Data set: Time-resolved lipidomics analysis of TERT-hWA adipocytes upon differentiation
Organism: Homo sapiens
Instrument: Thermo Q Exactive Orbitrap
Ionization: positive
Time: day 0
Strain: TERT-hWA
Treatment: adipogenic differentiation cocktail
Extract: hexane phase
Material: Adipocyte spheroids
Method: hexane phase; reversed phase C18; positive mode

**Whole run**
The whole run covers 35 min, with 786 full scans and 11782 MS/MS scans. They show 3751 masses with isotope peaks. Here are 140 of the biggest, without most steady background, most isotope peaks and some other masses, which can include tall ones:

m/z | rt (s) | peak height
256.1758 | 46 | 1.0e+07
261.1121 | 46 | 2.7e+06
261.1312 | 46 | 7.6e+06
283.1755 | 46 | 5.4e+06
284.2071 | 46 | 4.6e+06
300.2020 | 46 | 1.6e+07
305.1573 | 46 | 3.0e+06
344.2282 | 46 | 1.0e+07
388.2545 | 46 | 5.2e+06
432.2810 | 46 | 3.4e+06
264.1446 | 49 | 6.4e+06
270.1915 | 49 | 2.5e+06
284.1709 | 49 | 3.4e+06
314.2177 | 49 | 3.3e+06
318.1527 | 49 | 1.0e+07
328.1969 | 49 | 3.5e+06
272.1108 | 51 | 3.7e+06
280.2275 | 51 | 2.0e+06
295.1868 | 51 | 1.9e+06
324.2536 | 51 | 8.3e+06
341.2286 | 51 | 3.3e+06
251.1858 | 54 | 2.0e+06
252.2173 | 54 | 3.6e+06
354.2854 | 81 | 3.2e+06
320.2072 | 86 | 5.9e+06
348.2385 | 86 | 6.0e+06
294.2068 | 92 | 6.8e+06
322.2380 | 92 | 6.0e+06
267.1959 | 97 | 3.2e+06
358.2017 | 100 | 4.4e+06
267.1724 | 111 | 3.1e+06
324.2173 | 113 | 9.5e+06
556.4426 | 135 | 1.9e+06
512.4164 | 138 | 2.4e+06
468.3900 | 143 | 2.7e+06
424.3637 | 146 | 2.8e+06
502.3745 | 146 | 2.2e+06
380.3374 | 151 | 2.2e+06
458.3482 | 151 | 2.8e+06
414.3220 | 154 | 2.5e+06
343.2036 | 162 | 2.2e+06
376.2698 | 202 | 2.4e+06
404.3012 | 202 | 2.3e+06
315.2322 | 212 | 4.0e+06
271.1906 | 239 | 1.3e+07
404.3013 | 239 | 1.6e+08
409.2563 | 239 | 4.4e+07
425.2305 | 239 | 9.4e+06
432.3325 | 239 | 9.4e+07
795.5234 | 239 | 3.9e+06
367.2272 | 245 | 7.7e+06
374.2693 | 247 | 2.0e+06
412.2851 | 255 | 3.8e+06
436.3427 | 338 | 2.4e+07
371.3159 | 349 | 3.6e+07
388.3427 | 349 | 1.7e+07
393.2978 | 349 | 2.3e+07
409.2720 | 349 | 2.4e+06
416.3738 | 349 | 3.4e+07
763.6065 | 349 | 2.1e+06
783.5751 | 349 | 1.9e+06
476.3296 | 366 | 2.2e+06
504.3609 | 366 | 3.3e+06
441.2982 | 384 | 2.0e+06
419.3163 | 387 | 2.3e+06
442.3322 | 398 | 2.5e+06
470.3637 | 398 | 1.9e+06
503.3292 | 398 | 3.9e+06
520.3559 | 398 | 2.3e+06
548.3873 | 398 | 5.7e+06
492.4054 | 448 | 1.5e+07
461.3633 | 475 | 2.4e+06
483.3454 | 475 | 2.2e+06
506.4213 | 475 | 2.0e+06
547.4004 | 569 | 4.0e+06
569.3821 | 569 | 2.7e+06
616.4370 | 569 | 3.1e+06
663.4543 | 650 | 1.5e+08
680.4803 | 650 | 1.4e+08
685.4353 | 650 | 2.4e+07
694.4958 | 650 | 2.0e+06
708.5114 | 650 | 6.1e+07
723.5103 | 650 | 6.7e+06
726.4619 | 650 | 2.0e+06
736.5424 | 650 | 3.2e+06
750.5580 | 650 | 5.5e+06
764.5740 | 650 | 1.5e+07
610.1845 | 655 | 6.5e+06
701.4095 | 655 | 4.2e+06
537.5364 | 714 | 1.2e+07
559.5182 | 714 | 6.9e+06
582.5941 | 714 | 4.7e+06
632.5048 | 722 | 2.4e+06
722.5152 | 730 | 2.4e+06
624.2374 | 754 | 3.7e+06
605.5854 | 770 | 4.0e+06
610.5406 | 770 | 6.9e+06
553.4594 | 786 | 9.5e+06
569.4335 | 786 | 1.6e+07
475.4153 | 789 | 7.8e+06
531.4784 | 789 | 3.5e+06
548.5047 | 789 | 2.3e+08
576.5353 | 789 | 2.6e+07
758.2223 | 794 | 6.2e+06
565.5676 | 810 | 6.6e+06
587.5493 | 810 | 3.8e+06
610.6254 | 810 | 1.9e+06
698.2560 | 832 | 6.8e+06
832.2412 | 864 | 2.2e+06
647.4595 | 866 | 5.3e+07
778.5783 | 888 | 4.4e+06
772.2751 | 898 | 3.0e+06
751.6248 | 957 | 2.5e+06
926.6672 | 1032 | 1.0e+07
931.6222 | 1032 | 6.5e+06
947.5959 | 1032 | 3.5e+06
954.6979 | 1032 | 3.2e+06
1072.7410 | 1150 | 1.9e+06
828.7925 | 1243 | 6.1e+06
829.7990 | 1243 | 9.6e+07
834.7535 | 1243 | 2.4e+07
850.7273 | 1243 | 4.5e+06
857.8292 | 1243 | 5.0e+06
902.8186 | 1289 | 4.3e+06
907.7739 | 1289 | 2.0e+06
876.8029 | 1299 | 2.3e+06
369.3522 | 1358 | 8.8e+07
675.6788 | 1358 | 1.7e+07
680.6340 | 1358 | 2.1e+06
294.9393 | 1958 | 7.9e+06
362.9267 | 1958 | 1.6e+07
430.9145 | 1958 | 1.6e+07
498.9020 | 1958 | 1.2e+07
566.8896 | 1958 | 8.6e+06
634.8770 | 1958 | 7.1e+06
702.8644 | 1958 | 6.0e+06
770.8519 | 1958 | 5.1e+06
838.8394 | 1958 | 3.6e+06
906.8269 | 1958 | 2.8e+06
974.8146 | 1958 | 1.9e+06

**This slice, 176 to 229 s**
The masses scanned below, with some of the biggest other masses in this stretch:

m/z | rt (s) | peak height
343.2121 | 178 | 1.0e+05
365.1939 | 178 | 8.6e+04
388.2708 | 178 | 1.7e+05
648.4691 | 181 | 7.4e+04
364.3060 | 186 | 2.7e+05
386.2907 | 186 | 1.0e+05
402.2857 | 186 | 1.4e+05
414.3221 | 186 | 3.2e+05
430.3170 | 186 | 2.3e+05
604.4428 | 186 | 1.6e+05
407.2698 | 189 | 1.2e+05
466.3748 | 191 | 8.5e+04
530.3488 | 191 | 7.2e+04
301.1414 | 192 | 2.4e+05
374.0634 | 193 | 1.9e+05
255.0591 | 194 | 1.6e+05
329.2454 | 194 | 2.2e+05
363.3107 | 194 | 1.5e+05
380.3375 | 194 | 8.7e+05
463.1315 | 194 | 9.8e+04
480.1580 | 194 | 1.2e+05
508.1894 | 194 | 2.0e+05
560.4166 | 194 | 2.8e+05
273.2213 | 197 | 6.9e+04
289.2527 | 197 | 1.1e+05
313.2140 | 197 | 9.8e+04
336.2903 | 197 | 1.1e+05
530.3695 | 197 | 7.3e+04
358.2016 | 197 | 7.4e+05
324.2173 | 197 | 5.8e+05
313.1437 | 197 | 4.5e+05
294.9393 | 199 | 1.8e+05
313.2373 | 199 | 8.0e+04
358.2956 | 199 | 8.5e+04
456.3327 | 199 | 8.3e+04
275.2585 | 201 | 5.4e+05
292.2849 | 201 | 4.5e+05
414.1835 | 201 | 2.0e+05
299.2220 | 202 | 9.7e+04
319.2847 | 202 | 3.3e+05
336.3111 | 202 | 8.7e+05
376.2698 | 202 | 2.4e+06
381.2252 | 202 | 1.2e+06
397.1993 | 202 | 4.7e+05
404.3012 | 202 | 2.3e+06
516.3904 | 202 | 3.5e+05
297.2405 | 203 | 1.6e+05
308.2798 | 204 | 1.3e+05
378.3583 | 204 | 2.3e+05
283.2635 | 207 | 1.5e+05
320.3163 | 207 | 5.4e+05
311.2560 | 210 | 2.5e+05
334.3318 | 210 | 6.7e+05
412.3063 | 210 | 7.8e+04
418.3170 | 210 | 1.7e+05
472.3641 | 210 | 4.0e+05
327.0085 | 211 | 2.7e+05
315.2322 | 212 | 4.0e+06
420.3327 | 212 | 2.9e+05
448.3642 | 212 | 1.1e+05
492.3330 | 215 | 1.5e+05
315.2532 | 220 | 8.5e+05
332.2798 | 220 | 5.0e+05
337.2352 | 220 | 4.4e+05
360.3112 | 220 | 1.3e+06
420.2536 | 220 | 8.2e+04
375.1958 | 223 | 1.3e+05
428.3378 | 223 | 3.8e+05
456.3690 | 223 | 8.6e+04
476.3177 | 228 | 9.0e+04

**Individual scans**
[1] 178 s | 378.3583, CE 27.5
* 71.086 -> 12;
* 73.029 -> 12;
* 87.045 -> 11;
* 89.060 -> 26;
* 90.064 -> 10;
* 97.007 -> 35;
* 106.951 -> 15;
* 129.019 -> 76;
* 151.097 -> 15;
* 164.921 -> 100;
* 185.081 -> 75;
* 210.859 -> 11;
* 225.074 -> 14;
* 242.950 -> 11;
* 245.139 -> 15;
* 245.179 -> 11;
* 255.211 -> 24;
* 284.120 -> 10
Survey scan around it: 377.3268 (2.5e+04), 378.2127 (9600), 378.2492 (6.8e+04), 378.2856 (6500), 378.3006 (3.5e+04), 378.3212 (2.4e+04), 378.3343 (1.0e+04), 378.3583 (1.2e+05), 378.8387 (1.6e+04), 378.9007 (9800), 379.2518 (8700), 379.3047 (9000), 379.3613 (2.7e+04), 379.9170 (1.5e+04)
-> Ion formula probably C21H48NO4+. The spectrum may be mixed.

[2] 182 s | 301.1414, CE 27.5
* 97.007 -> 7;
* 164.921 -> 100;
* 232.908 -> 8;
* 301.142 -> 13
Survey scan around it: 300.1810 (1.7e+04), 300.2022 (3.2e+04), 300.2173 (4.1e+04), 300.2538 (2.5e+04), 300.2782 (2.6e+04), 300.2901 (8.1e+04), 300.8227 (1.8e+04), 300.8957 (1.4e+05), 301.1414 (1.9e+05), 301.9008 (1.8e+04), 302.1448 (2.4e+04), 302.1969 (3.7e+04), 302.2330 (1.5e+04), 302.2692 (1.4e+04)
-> Ion formula C16H22NaO4+; adduct and structure open. This ion alone may not settle the call. Some main peaks are unassigned, so the spectrum may be mixed. The spectrum may be mixed.

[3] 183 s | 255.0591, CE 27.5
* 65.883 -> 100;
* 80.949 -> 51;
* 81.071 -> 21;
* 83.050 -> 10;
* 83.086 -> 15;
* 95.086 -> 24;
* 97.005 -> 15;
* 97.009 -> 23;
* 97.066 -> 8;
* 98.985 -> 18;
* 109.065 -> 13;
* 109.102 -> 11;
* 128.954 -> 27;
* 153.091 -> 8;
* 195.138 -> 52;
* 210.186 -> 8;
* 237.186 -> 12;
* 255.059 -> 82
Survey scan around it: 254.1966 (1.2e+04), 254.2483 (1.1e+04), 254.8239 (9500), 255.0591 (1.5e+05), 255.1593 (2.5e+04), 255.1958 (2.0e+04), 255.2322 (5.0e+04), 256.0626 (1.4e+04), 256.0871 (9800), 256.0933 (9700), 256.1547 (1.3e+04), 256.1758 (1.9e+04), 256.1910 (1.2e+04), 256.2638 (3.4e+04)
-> Unassigned.

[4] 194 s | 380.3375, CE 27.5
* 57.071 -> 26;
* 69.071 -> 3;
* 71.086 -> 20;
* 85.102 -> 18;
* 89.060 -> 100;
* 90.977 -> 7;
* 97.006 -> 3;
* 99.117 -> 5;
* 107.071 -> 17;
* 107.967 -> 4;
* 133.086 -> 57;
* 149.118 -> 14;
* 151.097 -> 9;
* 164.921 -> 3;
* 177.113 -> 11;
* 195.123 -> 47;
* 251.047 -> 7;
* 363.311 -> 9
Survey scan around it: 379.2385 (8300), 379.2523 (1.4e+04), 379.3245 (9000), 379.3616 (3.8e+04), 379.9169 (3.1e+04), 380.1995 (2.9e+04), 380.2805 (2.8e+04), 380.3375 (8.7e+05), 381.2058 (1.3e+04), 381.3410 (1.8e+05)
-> [M+NH4]+ of C20H42O5; probably 3,6,9,12-Tetraoxatetracosan-1-ol, CCCCCCCCCCCCOCCOCCOCCOCCO or a near isomer. Estimated probability 0.79. Likely class: Organooxygen compounds.
Peaks: 57.071 C4H9+; 71.086 C5H11+; 85.102 C6H13+; 99.117 C7H15+; 107.071 C4H11O3+; 149.118 C7H17O3+; 151.097 C6H15O4+; 195.123 C8H19O5+; 363.311 C20H43O5+ (loss of NH3)

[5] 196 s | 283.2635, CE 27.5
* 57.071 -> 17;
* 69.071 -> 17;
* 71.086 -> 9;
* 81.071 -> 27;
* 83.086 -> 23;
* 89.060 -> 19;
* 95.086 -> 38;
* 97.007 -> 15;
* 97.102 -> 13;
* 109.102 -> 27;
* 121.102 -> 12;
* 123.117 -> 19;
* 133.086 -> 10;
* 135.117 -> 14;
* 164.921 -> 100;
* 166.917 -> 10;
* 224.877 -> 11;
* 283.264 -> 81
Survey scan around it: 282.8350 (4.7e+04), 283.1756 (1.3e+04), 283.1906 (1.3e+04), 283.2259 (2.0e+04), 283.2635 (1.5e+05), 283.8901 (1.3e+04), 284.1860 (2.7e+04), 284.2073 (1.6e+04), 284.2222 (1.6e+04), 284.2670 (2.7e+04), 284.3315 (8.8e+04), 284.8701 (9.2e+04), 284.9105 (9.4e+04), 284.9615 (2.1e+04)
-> Likely formula C18H34O2 ([M+H]+, ion C18H35O2+). Estimated probability 0.90.
Peaks: 57.071 C4H9+; 69.071 C5H9+; 71.086 C5H11+; 81.071 C6H9+; 83.086 C6H11+; 95.086 C7H11+; 97.102 C7H13+; 109.102 C8H13+; 121.102 C9H13+; 123.117 C9H15+; 135.117 C10H15+; 283.264 C18H35O2+ (precursor)

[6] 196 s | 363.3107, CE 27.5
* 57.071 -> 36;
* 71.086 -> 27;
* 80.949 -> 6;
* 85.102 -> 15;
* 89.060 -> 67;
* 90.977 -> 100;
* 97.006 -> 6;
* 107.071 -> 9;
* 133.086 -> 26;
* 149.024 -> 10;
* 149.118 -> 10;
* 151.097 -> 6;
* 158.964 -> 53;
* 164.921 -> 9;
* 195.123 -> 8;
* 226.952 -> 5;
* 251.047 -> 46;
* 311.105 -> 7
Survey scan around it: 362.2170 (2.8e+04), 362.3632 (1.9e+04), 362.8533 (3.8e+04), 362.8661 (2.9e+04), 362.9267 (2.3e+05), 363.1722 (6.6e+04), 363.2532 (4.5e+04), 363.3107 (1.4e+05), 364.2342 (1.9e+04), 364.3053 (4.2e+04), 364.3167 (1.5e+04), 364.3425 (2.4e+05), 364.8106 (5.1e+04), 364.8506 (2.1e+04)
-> Appears at about the same time as scan 4, and together they fit one molecule, C20H42O5, as [M+NH4]+ there and [M+H]+ here. The ion is then C20H43O5+.

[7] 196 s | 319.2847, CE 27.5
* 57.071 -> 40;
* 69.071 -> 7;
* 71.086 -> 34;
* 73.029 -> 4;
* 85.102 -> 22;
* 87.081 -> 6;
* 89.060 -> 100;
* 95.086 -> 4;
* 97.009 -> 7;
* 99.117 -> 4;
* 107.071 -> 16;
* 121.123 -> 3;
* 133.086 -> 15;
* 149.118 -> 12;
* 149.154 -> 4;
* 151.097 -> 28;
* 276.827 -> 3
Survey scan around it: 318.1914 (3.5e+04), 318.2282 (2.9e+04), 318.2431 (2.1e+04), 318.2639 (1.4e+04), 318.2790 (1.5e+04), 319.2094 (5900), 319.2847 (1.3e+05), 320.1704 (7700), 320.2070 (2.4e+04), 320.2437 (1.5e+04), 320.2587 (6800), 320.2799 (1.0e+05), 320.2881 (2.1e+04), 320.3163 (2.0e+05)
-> Likely formula C18H38O4 ([M+H]+, ion C18H39O4+). Estimated probability 0.97. Likely class: Organooxygen compounds.
Peaks: 57.071 C4H9+; 69.071 C5H9+; 71.086 C5H11+; 73.029 C3H5O2+; 85.102 C6H13+; 87.081 C5H11O+; 99.117 C7H15+; 107.071 C4H11O3+; 149.118 C7H17O3+; 151.097 C6H15O4+

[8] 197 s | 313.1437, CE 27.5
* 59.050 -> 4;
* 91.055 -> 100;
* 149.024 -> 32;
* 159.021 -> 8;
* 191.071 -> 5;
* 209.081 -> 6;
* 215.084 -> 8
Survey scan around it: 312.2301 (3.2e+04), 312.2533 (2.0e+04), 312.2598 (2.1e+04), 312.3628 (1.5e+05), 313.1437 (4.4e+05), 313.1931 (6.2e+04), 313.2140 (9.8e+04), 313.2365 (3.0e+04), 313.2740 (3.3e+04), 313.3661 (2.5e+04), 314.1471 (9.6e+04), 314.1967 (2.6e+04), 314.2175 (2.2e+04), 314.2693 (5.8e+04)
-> [M+H]+ of C19H20O4; probably Benzyl butyl phthalate, CCCCOC(=O)c1ccccc1C(=O)OCc1ccccc1 or a near isomer. Estimated probability 0.83. Likely class: Benzene and substituted derivatives.
Peaks: 91.055 C7H7+; 149.024 C8H5O3+; 191.071 C11H11O3+; 209.081 C11H13O4+

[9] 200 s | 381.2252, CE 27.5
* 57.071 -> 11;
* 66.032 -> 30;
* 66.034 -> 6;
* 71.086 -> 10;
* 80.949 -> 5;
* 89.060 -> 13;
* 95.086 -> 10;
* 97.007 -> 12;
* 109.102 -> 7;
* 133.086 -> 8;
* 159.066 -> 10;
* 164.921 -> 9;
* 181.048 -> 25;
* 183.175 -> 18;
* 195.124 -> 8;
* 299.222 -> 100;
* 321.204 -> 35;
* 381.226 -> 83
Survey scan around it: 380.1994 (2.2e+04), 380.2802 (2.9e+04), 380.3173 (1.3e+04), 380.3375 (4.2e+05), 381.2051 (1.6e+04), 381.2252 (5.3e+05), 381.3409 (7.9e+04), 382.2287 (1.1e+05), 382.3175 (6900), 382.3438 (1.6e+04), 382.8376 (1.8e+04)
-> Ion formula probably C19H34NaO6+.
Peaks: 57.071 C4H9+; 71.086 C5H11+; 89.060 C4H9O2+; 95.086 C7H11+; 109.102 C8H13+; 133.086 C6H13O3+; 159.066 C7H11O4+; 181.048 C7H10NaO4+; 183.175 C12H23O+; 195.124 C8H19O5+; 299.222 C17H31O4+ (loss of C2H3NaO2); 321.204 C17H30NaO4+ (loss of C2H4O2); 381.226 C19H34NaO6+ (precursor)

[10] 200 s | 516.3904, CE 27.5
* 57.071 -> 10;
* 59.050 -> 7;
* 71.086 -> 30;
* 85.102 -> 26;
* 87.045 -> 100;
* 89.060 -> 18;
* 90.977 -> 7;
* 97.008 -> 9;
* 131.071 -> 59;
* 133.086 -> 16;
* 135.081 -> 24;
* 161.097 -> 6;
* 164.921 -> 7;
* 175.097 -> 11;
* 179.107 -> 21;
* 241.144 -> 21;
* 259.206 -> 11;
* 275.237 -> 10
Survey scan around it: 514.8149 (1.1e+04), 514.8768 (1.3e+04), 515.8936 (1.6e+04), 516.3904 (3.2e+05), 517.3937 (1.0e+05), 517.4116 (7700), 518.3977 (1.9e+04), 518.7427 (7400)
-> Ion formula probably C28H54NO7+. Estimated probability 0.68.
Peaks: 57.071 C4H9+; 59.050 C3H7O+; 71.086 C5H11+; 85.102 C6H13+; 87.045 C4H7O2+; 131.071 C6H11O3+; 135.081 C9H11O+; 161.097 C11H13O+; 175.097 C8H15O4+; 179.107 C11H15O2+; 241.144 C13H21O4+; 259.206 C18H27O+; 275.237 C19H31O+

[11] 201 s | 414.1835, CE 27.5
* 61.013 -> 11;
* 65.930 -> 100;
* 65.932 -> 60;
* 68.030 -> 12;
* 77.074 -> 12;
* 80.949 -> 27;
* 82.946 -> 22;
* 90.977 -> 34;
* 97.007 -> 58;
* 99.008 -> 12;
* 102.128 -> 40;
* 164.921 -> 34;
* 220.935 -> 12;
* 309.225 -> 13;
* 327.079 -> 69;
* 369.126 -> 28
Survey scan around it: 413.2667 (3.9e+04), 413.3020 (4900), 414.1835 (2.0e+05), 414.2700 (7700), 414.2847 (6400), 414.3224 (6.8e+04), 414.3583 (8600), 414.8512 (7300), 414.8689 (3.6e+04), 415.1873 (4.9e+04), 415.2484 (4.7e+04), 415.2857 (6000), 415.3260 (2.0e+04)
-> Losses from the precursor: C2H7N to 369.126. By mass alone: 102.128 C6H16N+, 99.008 C4H3O3+.

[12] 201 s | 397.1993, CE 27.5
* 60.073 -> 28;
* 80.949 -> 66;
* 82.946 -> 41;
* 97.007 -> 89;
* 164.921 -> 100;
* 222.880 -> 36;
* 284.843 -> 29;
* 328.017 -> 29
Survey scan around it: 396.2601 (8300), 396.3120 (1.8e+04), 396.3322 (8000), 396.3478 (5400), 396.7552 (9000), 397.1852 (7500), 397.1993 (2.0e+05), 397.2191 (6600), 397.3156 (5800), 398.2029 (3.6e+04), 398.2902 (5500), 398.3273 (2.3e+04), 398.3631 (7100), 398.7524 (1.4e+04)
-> Comes out with scan 9, and the two masses fit one molecule, C19H34O6, as [M+Na]+ there and [M+K]+ here. The ion is then C19H34KO6+.

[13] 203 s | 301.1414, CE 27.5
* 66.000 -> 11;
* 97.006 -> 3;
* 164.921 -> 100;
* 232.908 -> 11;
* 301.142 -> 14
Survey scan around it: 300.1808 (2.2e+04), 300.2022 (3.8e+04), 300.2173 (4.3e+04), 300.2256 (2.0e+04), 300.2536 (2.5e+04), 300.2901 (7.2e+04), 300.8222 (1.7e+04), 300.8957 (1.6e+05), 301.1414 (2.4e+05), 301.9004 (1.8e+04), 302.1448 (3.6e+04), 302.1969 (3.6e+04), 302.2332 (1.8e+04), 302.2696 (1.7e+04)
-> Ion formula C16H22NaO4+; adduct and structure open. This ion alone may not settle the call. Some main peaks are unassigned, so the spectrum may be mixed.

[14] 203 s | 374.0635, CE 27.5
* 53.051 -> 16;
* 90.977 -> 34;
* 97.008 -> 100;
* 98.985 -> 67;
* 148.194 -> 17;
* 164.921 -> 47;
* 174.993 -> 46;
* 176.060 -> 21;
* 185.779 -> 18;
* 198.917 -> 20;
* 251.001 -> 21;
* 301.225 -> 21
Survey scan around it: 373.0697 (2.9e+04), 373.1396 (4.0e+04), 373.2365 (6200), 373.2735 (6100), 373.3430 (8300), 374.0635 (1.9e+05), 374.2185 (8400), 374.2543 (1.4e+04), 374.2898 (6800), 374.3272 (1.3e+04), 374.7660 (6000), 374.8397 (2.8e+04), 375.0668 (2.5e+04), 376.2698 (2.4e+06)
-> Reads as inorganic or metal-containing ion. A better scan would help confirm this. Estimated probability 0.78.

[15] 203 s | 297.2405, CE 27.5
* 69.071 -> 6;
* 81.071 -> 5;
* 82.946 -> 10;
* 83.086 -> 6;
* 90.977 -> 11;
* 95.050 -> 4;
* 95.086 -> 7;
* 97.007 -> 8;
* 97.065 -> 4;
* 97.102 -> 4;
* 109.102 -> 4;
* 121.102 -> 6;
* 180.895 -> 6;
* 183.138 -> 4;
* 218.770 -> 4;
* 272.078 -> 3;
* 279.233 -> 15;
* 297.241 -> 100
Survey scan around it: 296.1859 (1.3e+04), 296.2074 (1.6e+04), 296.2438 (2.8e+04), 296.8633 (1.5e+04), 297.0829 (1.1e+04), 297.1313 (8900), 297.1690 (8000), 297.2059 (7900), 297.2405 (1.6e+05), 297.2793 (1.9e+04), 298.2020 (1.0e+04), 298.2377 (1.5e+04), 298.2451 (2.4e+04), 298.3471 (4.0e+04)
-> Ion formula C16H34NaO3+; adduct and structure open. This ion alone may not settle the call.

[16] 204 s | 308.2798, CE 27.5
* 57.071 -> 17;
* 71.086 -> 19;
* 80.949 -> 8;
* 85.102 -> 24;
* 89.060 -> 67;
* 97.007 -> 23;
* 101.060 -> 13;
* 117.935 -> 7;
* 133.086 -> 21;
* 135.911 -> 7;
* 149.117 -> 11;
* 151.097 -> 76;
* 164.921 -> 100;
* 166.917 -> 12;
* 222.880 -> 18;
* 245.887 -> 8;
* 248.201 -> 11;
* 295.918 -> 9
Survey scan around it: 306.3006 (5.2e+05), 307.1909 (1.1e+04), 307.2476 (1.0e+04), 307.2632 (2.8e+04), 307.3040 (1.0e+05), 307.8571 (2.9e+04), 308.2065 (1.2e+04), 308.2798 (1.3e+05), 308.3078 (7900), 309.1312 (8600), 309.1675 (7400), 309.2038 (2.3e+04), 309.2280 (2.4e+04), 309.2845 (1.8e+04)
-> Likely formula C16H34O4 ([M+NH4]+, ion C16H38NO4+). Estimated probability 0.84. Likely class: Organooxygen compounds.
Ranked candidates for C16H34O4 [M+NH4]+: 2-[2-(2-decoxyethoxy)ethoxy]ethanol, CCCCCCCCCCOCCOCCOCCO 21%; 2-[2-(2-decan-2-yloxyethoxy)ethoxy]ethanol, CCCCCCCCC(C)OCCOCCOCCO 16%; 2-[2-[2-(3-methylnonoxy)ethoxy]ethoxy]ethanol, CCCCCCC(C)CCOCCOCCOCCO 3%; 2-[2-(2-decan-3-yloxyethoxy)ethoxy]ethanol, CCCCCCCC(CC)OCCOCCOCCO 3%; none of these 57%
Peaks: 57.071 C4H9+; 71.086 C5H11+; 85.102 C6H13+; 101.060 C5H9O2+; 149.117 C7H17O3+; 151.097 C6H15O4+

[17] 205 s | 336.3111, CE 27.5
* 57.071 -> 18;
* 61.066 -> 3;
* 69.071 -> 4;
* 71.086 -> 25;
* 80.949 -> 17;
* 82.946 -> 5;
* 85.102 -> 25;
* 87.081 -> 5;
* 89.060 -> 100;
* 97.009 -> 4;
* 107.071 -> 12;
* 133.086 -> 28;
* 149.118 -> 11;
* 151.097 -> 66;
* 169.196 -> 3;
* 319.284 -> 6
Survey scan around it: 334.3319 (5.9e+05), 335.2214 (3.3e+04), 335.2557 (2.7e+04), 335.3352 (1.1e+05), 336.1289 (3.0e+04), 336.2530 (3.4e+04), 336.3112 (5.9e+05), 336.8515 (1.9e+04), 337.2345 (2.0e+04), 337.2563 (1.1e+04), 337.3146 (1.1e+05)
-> Comes out with scan 7, and the two masses fit one molecule, C18H38O4, as [M+H]+ there and [M+NH4]+ here. Triethylene Glycol Monododecyl Ether, CCCCCCCCCCCCOCCOCCOCCO or a close isomer (C18H38O4, [M+NH4]+). Estimated probability 0.90. Likely class: Organooxygen compounds.
Ranked candidates for C18H38O4 [M+NH4]+: Triethylene Glycol Monododecyl Ether, CCCCCCCCCCCCOCCOCCOCCO 34%; 2-[2-[2-(10-methylundecoxy)ethoxy]ethoxy]ethanol, CC(C)CCCCCCCCCOCCOCCOCCO 6%; 2-[2-[2-(3-methylundecoxy)ethoxy]ethoxy]ethanol, CCCCCCCCC(C)CCOCCOCCOCCO 5%; 2-[2-[2-(9-methylundecoxy)ethoxy]ethoxy]ethanol, CCC(C)CCCCCCCCOCCOCCOCCO 4%; 2-[2-[2-(5-methylundecoxy)ethoxy]ethoxy]ethanol, CCCCCCC(C)CCCCOCCOCCOCCO 3%; none of these 48%
Peaks: 57.071 C4H9+; 71.086 C5H11+; 85.102 C6H13+; 87.081 C5H11O+; 107.071 C4H11O3+; 149.118 C7H17O3+; 151.097 C6H15O4+; 319.284 C18H39O4+ (loss of NH3)

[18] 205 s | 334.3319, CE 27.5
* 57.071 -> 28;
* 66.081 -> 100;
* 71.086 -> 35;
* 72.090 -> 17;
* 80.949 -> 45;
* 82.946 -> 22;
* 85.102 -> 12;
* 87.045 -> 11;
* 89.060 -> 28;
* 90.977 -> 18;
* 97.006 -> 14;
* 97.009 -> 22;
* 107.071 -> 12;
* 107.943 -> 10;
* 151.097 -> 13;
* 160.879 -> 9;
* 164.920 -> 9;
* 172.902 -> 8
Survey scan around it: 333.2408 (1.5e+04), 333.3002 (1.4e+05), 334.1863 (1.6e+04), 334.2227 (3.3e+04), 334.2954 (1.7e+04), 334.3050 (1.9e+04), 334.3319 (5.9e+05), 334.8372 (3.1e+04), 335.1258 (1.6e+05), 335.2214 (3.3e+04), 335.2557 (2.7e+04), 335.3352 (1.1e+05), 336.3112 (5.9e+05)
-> By mass alone: 107.071 C4H11O3+, 89.060 C4H9O2+, 87.045 C4H7O2+, 85.102 C6H13+.

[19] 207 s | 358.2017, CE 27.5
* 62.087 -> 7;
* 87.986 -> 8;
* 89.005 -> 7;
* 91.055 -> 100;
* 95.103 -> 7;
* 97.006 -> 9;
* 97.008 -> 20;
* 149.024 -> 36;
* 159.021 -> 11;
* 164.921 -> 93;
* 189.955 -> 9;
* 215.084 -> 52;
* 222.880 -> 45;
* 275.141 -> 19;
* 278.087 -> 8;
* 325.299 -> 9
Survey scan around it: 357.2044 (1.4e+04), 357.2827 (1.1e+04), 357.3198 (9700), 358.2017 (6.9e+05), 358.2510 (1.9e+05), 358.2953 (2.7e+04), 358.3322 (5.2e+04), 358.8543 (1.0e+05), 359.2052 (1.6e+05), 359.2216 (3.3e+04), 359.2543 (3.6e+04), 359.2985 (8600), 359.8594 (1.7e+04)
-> Ion formula probably C21H28NO4+. The call may need more than this one scan. Some main peaks are unassigned, so the spectrum may be mixed.

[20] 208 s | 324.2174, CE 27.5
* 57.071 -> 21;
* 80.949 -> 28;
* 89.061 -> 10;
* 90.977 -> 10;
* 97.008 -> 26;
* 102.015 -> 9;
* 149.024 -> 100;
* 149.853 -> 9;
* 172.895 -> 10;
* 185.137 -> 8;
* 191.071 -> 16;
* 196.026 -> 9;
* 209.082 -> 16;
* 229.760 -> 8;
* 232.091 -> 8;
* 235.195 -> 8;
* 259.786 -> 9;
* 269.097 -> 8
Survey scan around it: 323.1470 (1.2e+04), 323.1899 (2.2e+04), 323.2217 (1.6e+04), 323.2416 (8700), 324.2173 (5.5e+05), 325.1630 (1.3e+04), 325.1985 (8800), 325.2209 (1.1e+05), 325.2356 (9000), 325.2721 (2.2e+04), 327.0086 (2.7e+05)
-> Ion formula probably C18H30NO4+. Estimated probability 0.79. Likely class: Benzene and substituted derivatives.
Peaks: 57.071 C4H9+; 149.024 C8H5O3+; 209.082 C11H13O4+

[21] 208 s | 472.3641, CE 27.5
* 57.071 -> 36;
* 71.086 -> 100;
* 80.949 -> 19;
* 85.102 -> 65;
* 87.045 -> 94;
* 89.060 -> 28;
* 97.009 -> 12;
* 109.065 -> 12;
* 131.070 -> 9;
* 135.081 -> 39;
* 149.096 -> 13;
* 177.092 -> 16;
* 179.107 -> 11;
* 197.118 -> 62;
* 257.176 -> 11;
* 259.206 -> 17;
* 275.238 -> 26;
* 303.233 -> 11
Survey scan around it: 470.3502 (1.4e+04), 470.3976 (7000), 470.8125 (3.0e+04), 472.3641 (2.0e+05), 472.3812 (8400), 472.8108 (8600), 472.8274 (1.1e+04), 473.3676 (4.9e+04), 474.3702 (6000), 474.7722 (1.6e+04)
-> Ion formula probably C26H50NO6+. The call may need more than this one scan. Estimated probability 0.66.
Peaks: 57.071 C4H9+; 71.086 C5H11+; 85.102 C6H13+; 87.045 C4H7O2+; 109.065 C7H9O+; 131.070 C6H11O3+; 135.081 C9H11O+; 149.096 C10H13O+; 177.092 C11H13O2+; 179.107 C11H15O2+; 197.118 C11H17O3+; 257.176 C14H25O4+; 259.206 C18H27O+

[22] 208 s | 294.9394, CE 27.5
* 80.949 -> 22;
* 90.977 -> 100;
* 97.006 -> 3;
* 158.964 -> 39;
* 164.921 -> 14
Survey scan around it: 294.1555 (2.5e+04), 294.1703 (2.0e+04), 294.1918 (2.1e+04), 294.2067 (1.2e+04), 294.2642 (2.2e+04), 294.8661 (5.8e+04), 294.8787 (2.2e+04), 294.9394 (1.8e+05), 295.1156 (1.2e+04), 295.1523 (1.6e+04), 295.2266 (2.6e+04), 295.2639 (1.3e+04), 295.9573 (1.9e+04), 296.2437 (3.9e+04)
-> Reads as salt cluster ion. Estimated probability 0.80.

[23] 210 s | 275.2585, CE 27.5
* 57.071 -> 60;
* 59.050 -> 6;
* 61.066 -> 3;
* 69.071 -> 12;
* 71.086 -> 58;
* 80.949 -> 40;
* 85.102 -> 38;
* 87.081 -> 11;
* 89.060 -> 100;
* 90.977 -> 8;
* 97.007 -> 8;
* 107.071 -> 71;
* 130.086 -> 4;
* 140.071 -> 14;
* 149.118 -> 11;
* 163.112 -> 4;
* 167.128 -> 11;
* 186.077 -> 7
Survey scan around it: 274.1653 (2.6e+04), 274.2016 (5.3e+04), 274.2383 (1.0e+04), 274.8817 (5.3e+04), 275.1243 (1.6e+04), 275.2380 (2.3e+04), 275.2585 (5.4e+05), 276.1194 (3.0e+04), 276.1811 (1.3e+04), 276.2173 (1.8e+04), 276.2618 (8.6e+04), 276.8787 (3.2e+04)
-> [M+H]+ of C16H34O3; probably 2-(2-dodecoxyethoxy)ethanol, CCCCCCCCCCCCOCCOCCO or a near isomer. Estimated probability 0.74. Likely class: Organooxygen compounds.
Peaks: 57.071 C4H9+; 59.050 C3H7O+; 69.071 C5H9+; 71.086 C5H11+; 85.102 C6H13+; 87.081 C5H11O+; 107.071 C4H11O3+; 149.118 C7H17O3+

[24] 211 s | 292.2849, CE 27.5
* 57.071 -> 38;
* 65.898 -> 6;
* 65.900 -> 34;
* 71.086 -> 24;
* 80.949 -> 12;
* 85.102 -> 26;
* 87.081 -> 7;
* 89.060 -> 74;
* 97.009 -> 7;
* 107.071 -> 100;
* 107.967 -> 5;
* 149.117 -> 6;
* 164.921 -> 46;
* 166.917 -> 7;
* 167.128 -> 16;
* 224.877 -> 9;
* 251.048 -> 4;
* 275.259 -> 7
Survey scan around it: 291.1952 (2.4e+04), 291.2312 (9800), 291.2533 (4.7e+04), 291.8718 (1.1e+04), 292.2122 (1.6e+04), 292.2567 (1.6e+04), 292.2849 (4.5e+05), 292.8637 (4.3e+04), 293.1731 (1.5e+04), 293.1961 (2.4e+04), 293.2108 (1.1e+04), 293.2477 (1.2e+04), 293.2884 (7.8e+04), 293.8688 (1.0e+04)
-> Likely formula C16H34O3 ([M+NH4]+, ion C16H38NO3+). Estimated probability 0.85. Likely class: Organooxygen compounds.
Ranked candidates for C16H34O3 [M+NH4]+: 2-(2-dodecoxyethoxy)ethanol, CCCCCCCCCCCCOCCOCCO 48%; none of these 52%
Peaks: 57.071 C4H9+; 71.086 C5H11+; 85.102 C6H13+; 87.081 C5H11O+; 107.071 C4H11O3+; 149.117 C7H17O3+; 275.259 C16H35O3+ (loss of NH3)

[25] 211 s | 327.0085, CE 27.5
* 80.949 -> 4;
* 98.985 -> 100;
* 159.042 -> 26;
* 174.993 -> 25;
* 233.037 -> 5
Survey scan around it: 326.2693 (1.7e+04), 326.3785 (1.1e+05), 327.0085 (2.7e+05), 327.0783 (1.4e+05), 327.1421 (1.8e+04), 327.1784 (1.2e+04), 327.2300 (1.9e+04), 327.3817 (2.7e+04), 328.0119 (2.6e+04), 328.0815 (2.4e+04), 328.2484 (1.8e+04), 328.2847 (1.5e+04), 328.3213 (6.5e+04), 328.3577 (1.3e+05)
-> Ion formula probably C9H19Cl3O4P+.

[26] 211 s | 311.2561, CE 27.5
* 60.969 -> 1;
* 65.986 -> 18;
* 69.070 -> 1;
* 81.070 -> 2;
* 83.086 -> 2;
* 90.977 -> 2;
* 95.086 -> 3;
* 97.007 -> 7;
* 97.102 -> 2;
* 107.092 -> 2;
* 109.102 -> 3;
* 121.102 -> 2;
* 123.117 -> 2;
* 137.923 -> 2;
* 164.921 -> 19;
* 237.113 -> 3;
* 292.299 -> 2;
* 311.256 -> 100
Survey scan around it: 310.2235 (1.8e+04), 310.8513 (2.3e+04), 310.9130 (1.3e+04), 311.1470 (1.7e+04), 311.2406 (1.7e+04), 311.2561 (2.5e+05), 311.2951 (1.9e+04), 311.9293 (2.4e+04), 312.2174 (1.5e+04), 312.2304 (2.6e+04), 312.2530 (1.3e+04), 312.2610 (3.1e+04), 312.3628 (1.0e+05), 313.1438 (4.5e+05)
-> Ion formula C17H36NaO3+; adduct and structure open. This ion alone may not settle the call.

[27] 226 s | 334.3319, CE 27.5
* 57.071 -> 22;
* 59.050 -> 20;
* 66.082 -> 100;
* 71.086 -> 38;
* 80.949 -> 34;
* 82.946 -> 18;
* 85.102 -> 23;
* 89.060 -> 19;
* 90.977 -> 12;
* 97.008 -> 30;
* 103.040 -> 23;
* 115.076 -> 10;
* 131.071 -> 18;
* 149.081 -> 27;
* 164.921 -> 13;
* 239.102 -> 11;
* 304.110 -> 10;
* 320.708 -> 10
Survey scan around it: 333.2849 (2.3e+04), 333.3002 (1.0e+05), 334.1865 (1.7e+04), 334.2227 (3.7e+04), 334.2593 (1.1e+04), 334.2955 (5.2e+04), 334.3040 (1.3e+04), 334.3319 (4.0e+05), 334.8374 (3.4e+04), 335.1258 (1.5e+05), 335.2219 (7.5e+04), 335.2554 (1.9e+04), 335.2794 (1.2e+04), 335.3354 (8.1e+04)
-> Ion formula probably C19H44NO3+. A better scan would help confirm this. Some main peaks are unassigned, so the spectrum may be mixed.

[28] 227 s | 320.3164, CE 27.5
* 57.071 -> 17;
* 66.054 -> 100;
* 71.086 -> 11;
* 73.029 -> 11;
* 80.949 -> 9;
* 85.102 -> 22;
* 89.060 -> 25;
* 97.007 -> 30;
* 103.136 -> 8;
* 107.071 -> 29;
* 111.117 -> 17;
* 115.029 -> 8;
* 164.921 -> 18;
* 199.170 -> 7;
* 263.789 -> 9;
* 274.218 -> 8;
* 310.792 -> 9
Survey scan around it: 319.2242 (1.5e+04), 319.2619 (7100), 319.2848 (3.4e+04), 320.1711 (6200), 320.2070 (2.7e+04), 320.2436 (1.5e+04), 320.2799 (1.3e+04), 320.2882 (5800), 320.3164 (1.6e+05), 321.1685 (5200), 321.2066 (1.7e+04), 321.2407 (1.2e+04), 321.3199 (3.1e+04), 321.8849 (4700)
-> Ion formula probably C18H42NO3+. A better scan would help confirm this.

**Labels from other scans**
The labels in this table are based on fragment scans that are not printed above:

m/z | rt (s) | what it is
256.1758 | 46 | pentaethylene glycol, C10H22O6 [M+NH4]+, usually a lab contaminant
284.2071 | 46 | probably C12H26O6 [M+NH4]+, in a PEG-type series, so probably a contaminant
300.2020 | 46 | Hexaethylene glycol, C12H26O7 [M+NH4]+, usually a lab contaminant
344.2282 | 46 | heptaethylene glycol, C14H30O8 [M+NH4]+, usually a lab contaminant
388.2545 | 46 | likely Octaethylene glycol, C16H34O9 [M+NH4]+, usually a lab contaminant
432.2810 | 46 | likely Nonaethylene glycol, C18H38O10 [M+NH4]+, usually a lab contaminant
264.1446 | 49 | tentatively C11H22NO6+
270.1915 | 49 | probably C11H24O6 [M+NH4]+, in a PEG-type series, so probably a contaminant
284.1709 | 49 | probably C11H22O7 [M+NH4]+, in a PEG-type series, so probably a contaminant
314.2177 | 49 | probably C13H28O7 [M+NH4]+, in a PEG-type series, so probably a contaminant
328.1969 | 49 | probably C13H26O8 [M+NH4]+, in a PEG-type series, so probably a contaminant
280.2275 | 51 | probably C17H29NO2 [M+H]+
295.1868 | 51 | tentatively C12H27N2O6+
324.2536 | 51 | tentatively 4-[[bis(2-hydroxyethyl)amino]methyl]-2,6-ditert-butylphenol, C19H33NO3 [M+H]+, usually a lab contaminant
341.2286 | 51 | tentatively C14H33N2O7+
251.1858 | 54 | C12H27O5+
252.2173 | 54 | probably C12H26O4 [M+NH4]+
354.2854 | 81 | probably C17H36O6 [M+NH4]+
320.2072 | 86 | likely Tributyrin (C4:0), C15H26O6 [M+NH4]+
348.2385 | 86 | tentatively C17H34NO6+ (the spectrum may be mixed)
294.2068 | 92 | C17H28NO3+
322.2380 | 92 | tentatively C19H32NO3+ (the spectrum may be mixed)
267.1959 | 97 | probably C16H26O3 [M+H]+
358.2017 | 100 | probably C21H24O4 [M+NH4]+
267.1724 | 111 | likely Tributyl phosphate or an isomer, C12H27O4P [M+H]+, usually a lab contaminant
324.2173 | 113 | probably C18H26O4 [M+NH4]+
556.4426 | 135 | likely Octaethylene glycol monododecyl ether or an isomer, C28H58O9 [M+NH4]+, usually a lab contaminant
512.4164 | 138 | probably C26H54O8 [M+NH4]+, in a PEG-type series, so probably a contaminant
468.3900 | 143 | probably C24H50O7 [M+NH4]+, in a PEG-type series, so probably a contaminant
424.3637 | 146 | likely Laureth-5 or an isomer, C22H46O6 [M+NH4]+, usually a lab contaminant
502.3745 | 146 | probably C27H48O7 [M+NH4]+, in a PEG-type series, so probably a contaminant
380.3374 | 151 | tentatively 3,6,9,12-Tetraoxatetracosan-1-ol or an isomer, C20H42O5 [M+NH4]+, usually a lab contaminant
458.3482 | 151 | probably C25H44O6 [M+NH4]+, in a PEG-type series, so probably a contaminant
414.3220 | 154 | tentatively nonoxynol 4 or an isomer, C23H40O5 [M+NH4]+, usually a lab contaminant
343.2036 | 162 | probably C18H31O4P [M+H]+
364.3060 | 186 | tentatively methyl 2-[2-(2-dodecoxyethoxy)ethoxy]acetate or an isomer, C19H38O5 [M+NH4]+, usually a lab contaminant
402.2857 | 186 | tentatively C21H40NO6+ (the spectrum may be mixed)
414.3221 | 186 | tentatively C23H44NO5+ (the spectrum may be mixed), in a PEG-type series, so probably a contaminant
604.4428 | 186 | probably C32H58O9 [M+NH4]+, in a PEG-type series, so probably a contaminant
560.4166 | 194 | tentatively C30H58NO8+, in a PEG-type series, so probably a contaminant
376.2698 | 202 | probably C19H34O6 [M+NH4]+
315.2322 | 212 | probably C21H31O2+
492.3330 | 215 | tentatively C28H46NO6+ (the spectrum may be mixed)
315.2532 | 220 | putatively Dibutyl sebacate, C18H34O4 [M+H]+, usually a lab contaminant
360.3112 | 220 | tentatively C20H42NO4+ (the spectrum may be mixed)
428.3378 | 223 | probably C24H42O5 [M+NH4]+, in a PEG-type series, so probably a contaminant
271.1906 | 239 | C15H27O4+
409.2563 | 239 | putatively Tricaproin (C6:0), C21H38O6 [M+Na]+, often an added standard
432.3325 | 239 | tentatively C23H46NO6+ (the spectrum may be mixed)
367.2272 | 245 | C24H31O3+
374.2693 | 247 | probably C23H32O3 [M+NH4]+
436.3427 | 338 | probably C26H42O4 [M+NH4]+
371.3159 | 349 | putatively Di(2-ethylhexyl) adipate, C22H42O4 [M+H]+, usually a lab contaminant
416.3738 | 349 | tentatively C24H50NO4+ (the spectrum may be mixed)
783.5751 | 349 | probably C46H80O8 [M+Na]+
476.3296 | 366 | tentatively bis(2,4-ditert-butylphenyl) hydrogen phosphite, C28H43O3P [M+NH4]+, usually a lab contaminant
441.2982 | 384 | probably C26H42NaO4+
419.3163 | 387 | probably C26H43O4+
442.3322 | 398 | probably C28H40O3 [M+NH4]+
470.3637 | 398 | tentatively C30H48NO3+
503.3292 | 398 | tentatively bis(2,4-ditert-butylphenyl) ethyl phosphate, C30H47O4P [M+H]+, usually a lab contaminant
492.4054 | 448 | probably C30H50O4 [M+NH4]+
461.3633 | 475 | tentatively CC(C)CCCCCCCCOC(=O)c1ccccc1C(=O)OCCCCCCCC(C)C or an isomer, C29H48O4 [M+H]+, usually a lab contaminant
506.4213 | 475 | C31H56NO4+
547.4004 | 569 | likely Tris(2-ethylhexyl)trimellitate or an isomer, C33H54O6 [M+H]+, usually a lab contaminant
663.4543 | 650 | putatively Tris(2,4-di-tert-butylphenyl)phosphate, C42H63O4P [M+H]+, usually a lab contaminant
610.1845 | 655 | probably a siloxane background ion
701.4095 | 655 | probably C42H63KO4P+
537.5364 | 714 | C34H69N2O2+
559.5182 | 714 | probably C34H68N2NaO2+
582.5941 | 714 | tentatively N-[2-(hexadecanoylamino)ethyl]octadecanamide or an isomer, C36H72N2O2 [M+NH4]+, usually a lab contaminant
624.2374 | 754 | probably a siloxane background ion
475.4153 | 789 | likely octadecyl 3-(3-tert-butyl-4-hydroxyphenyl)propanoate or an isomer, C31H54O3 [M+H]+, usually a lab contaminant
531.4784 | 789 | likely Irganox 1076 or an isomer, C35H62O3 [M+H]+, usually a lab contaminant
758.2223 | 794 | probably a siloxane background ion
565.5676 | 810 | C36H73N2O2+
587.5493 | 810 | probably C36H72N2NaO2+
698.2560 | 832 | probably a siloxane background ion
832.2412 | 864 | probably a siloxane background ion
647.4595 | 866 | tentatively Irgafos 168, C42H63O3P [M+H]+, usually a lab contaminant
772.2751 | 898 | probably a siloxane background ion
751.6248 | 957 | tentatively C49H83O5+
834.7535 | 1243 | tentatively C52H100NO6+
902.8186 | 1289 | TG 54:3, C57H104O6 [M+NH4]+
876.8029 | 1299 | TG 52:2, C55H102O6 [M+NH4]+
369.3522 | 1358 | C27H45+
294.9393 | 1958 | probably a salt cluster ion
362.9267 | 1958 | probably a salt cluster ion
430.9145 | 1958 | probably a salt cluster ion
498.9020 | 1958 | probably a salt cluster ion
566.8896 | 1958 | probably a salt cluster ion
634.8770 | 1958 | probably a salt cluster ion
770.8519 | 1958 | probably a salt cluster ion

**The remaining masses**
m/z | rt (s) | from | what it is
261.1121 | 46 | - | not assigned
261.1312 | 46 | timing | probably [M+Na]+ of the molecule that gives 256.1758 (pentaethylene glycol), usually a lab contaminant
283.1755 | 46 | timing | probably [M+H]+ of the molecule that gives 300.2020 (Hexaethylene glycol), usually a lab contaminant
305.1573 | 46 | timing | probably [M+Na]+ of the molecule that gives 300.2020 (Hexaethylene glycol), usually a lab contaminant
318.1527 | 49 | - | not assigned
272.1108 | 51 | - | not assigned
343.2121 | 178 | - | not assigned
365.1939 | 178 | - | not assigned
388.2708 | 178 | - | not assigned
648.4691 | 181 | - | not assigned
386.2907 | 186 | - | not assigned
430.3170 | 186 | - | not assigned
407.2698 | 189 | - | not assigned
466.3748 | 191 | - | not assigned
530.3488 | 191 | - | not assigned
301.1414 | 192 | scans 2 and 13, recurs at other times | probably C16H22NaO4+ (the spectrum may be mixed) (perhaps background, or a peak's tail)
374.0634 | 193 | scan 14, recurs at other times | probably an inorganic or metal-containing ion (perhaps background, or a peak's tail)
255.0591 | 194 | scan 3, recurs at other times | not assigned (perhaps background, or a peak's tail)
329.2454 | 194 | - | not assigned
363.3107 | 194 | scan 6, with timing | probably [M+H]+ of the molecule that gives 380.3375 (likely 3,6,9,12-Tetraoxatetracosan-1-ol or an isomer), usually a lab contaminant
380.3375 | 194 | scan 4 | likely 3,6,9,12-Tetraoxatetracosan-1-ol or an isomer, C20H42O5 [M+NH4]+, usually a lab contaminant
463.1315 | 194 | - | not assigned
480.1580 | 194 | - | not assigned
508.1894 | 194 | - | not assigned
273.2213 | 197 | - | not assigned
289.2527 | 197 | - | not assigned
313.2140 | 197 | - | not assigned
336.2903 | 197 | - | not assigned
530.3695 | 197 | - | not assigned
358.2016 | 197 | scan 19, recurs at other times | tentatively C21H28NO4+ (the spectrum may be mixed) (perhaps background, or a peak's tail)
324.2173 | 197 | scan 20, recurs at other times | tentatively C18H30NO4+ (perhaps background, or a peak's tail)
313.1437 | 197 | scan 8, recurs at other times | likely Benzyl butyl phthalate or an isomer, C19H20O4 [M+H]+, usually a lab contaminant (perhaps background, or a peak's tail)
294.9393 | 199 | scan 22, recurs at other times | probably a salt cluster ion (perhaps background, or a peak's tail)
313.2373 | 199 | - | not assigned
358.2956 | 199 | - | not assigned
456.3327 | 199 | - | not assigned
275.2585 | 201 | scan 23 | likely 2-(2-dodecoxyethoxy)ethanol or an isomer, C16H34O3 [M+H]+, usually a lab contaminant
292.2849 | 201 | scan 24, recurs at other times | probably C16H34O3 [M+NH4]+ (perhaps background, or a peak's tail)
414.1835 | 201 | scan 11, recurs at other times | not assigned (perhaps background, or a peak's tail)
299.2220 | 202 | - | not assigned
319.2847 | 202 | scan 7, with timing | probably [M+H]+ of the molecule that gives 336.3111 (Triethylene Glycol Monododecyl Ether or an isomer), usually a lab contaminant
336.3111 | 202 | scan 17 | Triethylene Glycol Monododecyl Ether or an isomer, C18H38O4 [M+NH4]+, usually a lab contaminant
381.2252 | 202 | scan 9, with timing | probably [M+Na]+ of the molecule that gives 376.2698 (C19H34O6)
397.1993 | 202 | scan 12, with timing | probably [M+K]+ of the molecule that gives 376.2698 (C19H34O6)
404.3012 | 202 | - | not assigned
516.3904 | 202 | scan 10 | tentatively C28H54NO7+, in a PEG-type series, so probably a contaminant
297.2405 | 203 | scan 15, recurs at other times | probably C16H34NaO3+ (perhaps background, or a peak's tail)
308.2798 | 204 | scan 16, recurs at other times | probably C16H34O4 [M+NH4]+ (perhaps background, or a peak's tail)
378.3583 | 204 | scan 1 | tentatively C21H48NO4+ (the spectrum may be mixed)
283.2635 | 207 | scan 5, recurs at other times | probably C18H34O2 [M+H]+ (perhaps background, or a peak's tail)
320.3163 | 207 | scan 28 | tentatively C18H42NO3+
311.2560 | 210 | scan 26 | probably C17H36NaO3+
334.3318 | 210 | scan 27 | tentatively C19H44NO3+ (the spectrum may be mixed)
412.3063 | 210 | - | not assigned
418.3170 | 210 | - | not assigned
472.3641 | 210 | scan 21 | tentatively C26H50NO6+, in a PEG-type series, so probably a contaminant
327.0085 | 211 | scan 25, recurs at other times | tentatively C9H19Cl3O4P+ (perhaps background, or a peak's tail)
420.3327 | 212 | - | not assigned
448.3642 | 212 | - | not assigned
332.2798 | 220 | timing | probably [M+NH4]+ of the molecule that gives 315.2532 (putatively Dibutyl sebacate), usually a lab contaminant
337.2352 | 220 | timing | probably [M+Na]+ of the molecule that gives 315.2532 (putatively Dibutyl sebacate), usually a lab contaminant
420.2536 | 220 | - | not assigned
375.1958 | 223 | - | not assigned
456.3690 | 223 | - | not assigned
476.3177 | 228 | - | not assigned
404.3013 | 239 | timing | probably [M+NH4]+ of the molecule that gives 409.2563 (putatively Tricaproin (C6:0)), often an added standard
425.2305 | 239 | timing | probably [M+K]+ of the molecule that gives 409.2563 (putatively Tricaproin (C6:0)), often an added standard
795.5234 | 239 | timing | probably [2M+Na]+ of the molecule that gives 409.2563 (putatively Tricaproin (C6:0)), often an added standard
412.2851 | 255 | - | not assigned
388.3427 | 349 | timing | probably [M+NH4]+ of the molecule that gives 371.3159 (putatively Di(2-ethylhexyl) adipate), usually a lab contaminant
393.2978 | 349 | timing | probably [M+Na]+ of the molecule that gives 371.3159 (putatively Di(2-ethylhexyl) adipate), usually a lab contaminant
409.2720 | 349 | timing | probably [M+K]+ of the molecule that gives 371.3159 (putatively Di(2-ethylhexyl) adipate), usually a lab contaminant
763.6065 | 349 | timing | probably [2M+Na]+ of the molecule that gives 371.3159 (putatively Di(2-ethylhexyl) adipate), usually a lab contaminant
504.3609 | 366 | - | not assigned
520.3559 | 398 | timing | probably [M+NH4]+ of the molecule that gives 503.3292 (tentatively bis(2,4-ditert-butylphenyl) ethyl phosphate), usually a lab contaminant
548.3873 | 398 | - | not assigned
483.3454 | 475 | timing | probably [M+Na]+ of the molecule that gives 461.3633 (C29H48O4), usually a lab contaminant
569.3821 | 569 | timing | probably [M+Na]+ of the molecule that gives 547.4004 (likely Tris(2-ethylhexyl)trimellitate or an isomer), usually a lab contaminant
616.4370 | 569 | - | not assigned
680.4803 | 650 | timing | probably [M+NH4]+ of the molecule that gives 663.4543 (putatively Tris(2,4-di-tert-butylphenyl)phosphate), usually a lab contaminant
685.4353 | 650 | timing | probably [M+Na]+ of the molecule that gives 663.4543 (putatively Tris(2,4-di-tert-butylphenyl)phosphate), usually a lab contaminant
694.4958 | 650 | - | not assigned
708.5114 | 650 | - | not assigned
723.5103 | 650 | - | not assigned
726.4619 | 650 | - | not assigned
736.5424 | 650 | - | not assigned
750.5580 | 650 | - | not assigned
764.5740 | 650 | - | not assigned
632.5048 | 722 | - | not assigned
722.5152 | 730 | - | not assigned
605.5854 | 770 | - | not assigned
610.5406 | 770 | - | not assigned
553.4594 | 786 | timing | probably [M+Na]+ of the molecule that gives 531.4784 (likely Irganox 1076 or an isomer), usually a lab contaminant
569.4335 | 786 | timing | probably [M+K]+ of the molecule that gives 531.4784 (likely Irganox 1076 or an isomer), usually a lab contaminant
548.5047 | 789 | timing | probably [M+NH4]+ of the molecule that gives 531.4784 (likely Irganox 1076 or an isomer), usually a lab contaminant
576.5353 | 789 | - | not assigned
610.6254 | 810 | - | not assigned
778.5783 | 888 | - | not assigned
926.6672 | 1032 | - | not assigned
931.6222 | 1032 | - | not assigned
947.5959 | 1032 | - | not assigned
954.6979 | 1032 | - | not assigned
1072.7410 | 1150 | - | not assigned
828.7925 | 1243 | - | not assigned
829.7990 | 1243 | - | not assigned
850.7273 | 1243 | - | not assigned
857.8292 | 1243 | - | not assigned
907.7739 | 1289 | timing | probably [M+Na]+ of the molecule that gives 902.8186 (TG 54:3)
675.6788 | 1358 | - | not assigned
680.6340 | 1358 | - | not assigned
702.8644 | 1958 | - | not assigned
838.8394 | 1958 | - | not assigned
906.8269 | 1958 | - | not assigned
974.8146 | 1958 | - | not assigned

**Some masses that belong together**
- At 46 s, 3 masses probably come from one molecule, Hexaethylene glycol (C12H26O7), usually a lab contaminant: 300.2020 [M+NH4]+, 283.1755 [M+H]+ and 305.1573 [M+Na]+.
- At 46 s, 2 masses probably come from one molecule, pentaethylene glycol (C10H22O6), usually a lab contaminant: 256.1758 [M+NH4]+ and 261.1312 [M+Na]+.
- At 194 s, 2 masses probably come from one molecule, likely 3,6,9,12-Tetraoxatetracosan-1-ol or an isomer (C20H42O5), usually a lab contaminant: 380.3375 [M+NH4]+ and 363.3107 [M+H]+.
- At 202 s, 2 masses probably come from one molecule, Triethylene Glycol Monododecyl Ether or an isomer (C18H38O4), usually a lab contaminant: 336.3111 [M+NH4]+ and 319.2847 [M+H]+.
- At 202 s, 3 masses probably come from one molecule, C19H34O6: 376.2698 [M+NH4]+, 381.2252 [M+Na]+ and 397.1993 [M+K]+.
- At 220 s, 3 masses probably come from one molecule, putatively Dibutyl sebacate (C18H34O4), usually a lab contaminant: 315.2532 [M+H]+, 337.2352 [M+Na]+ and 332.2798 [M+NH4]+.
- At 239 s, 4 masses probably come from one molecule, putatively Tricaproin (C6:0) (C21H38O6), often an added standard: 409.2563 [M+Na]+, 404.3013 [M+NH4]+, 425.2305 [M+K]+ and 795.5234 [2M+Na]+.
- At 349 s, 5 masses probably come from one molecule, putatively Di(2-ethylhexyl) adipate (C22H42O4), usually a lab contaminant: 371.3159 [M+H]+, 393.2978 [M+Na]+, 388.3427 [M+NH4]+, 409.2720 [M+K]+ and 763.6065 [2M+Na]+.
- At 398 s, 2 masses probably come from one molecule, tentatively bis(2,4-ditert-butylphenyl) ethyl phosphate (C30H47O4P), usually a lab contaminant: 503.3292 [M+H]+ and 520.3559 [M+NH4]+.
- At 475 s, 2 masses probably come from one molecule, tentatively CC(C)CCCCCCCCOC(=O)c1ccccc1C(=O)OCCCCCCCC(C)C or an isomer (C29H48O4), usually a lab contaminant: 461.3633 [M+H]+ and 483.3454 [M+Na]+.
- At 569 s, 2 masses probably come from one molecule, likely Tris(2-ethylhexyl)trimellitate or an isomer (C33H54O6), usually a lab contaminant: 547.4004 [M+H]+ and 569.3821 [M+Na]+.
- At 650 s, 3 masses probably come from one molecule, putatively Tris(2,4-di-tert-butylphenyl)phosphate (C42H63O4P), usually a lab contaminant: 663.4543 [M+H]+, 685.4353 [M+Na]+ and 680.4803 [M+NH4]+.
- At 789 s, 4 masses probably come from one molecule, likely Irganox 1076 or an isomer (C35H62O3), usually a lab contaminant: 531.4784 [M+H]+, 553.4594 [M+Na]+, 548.5047 [M+NH4]+ and 569.4335 [M+K]+.
- At 1289 s, 2 masses probably come from one molecule, TG 54:3 (C57H104O6): 902.8186 [M+NH4]+ and 907.7739 [M+Na]+.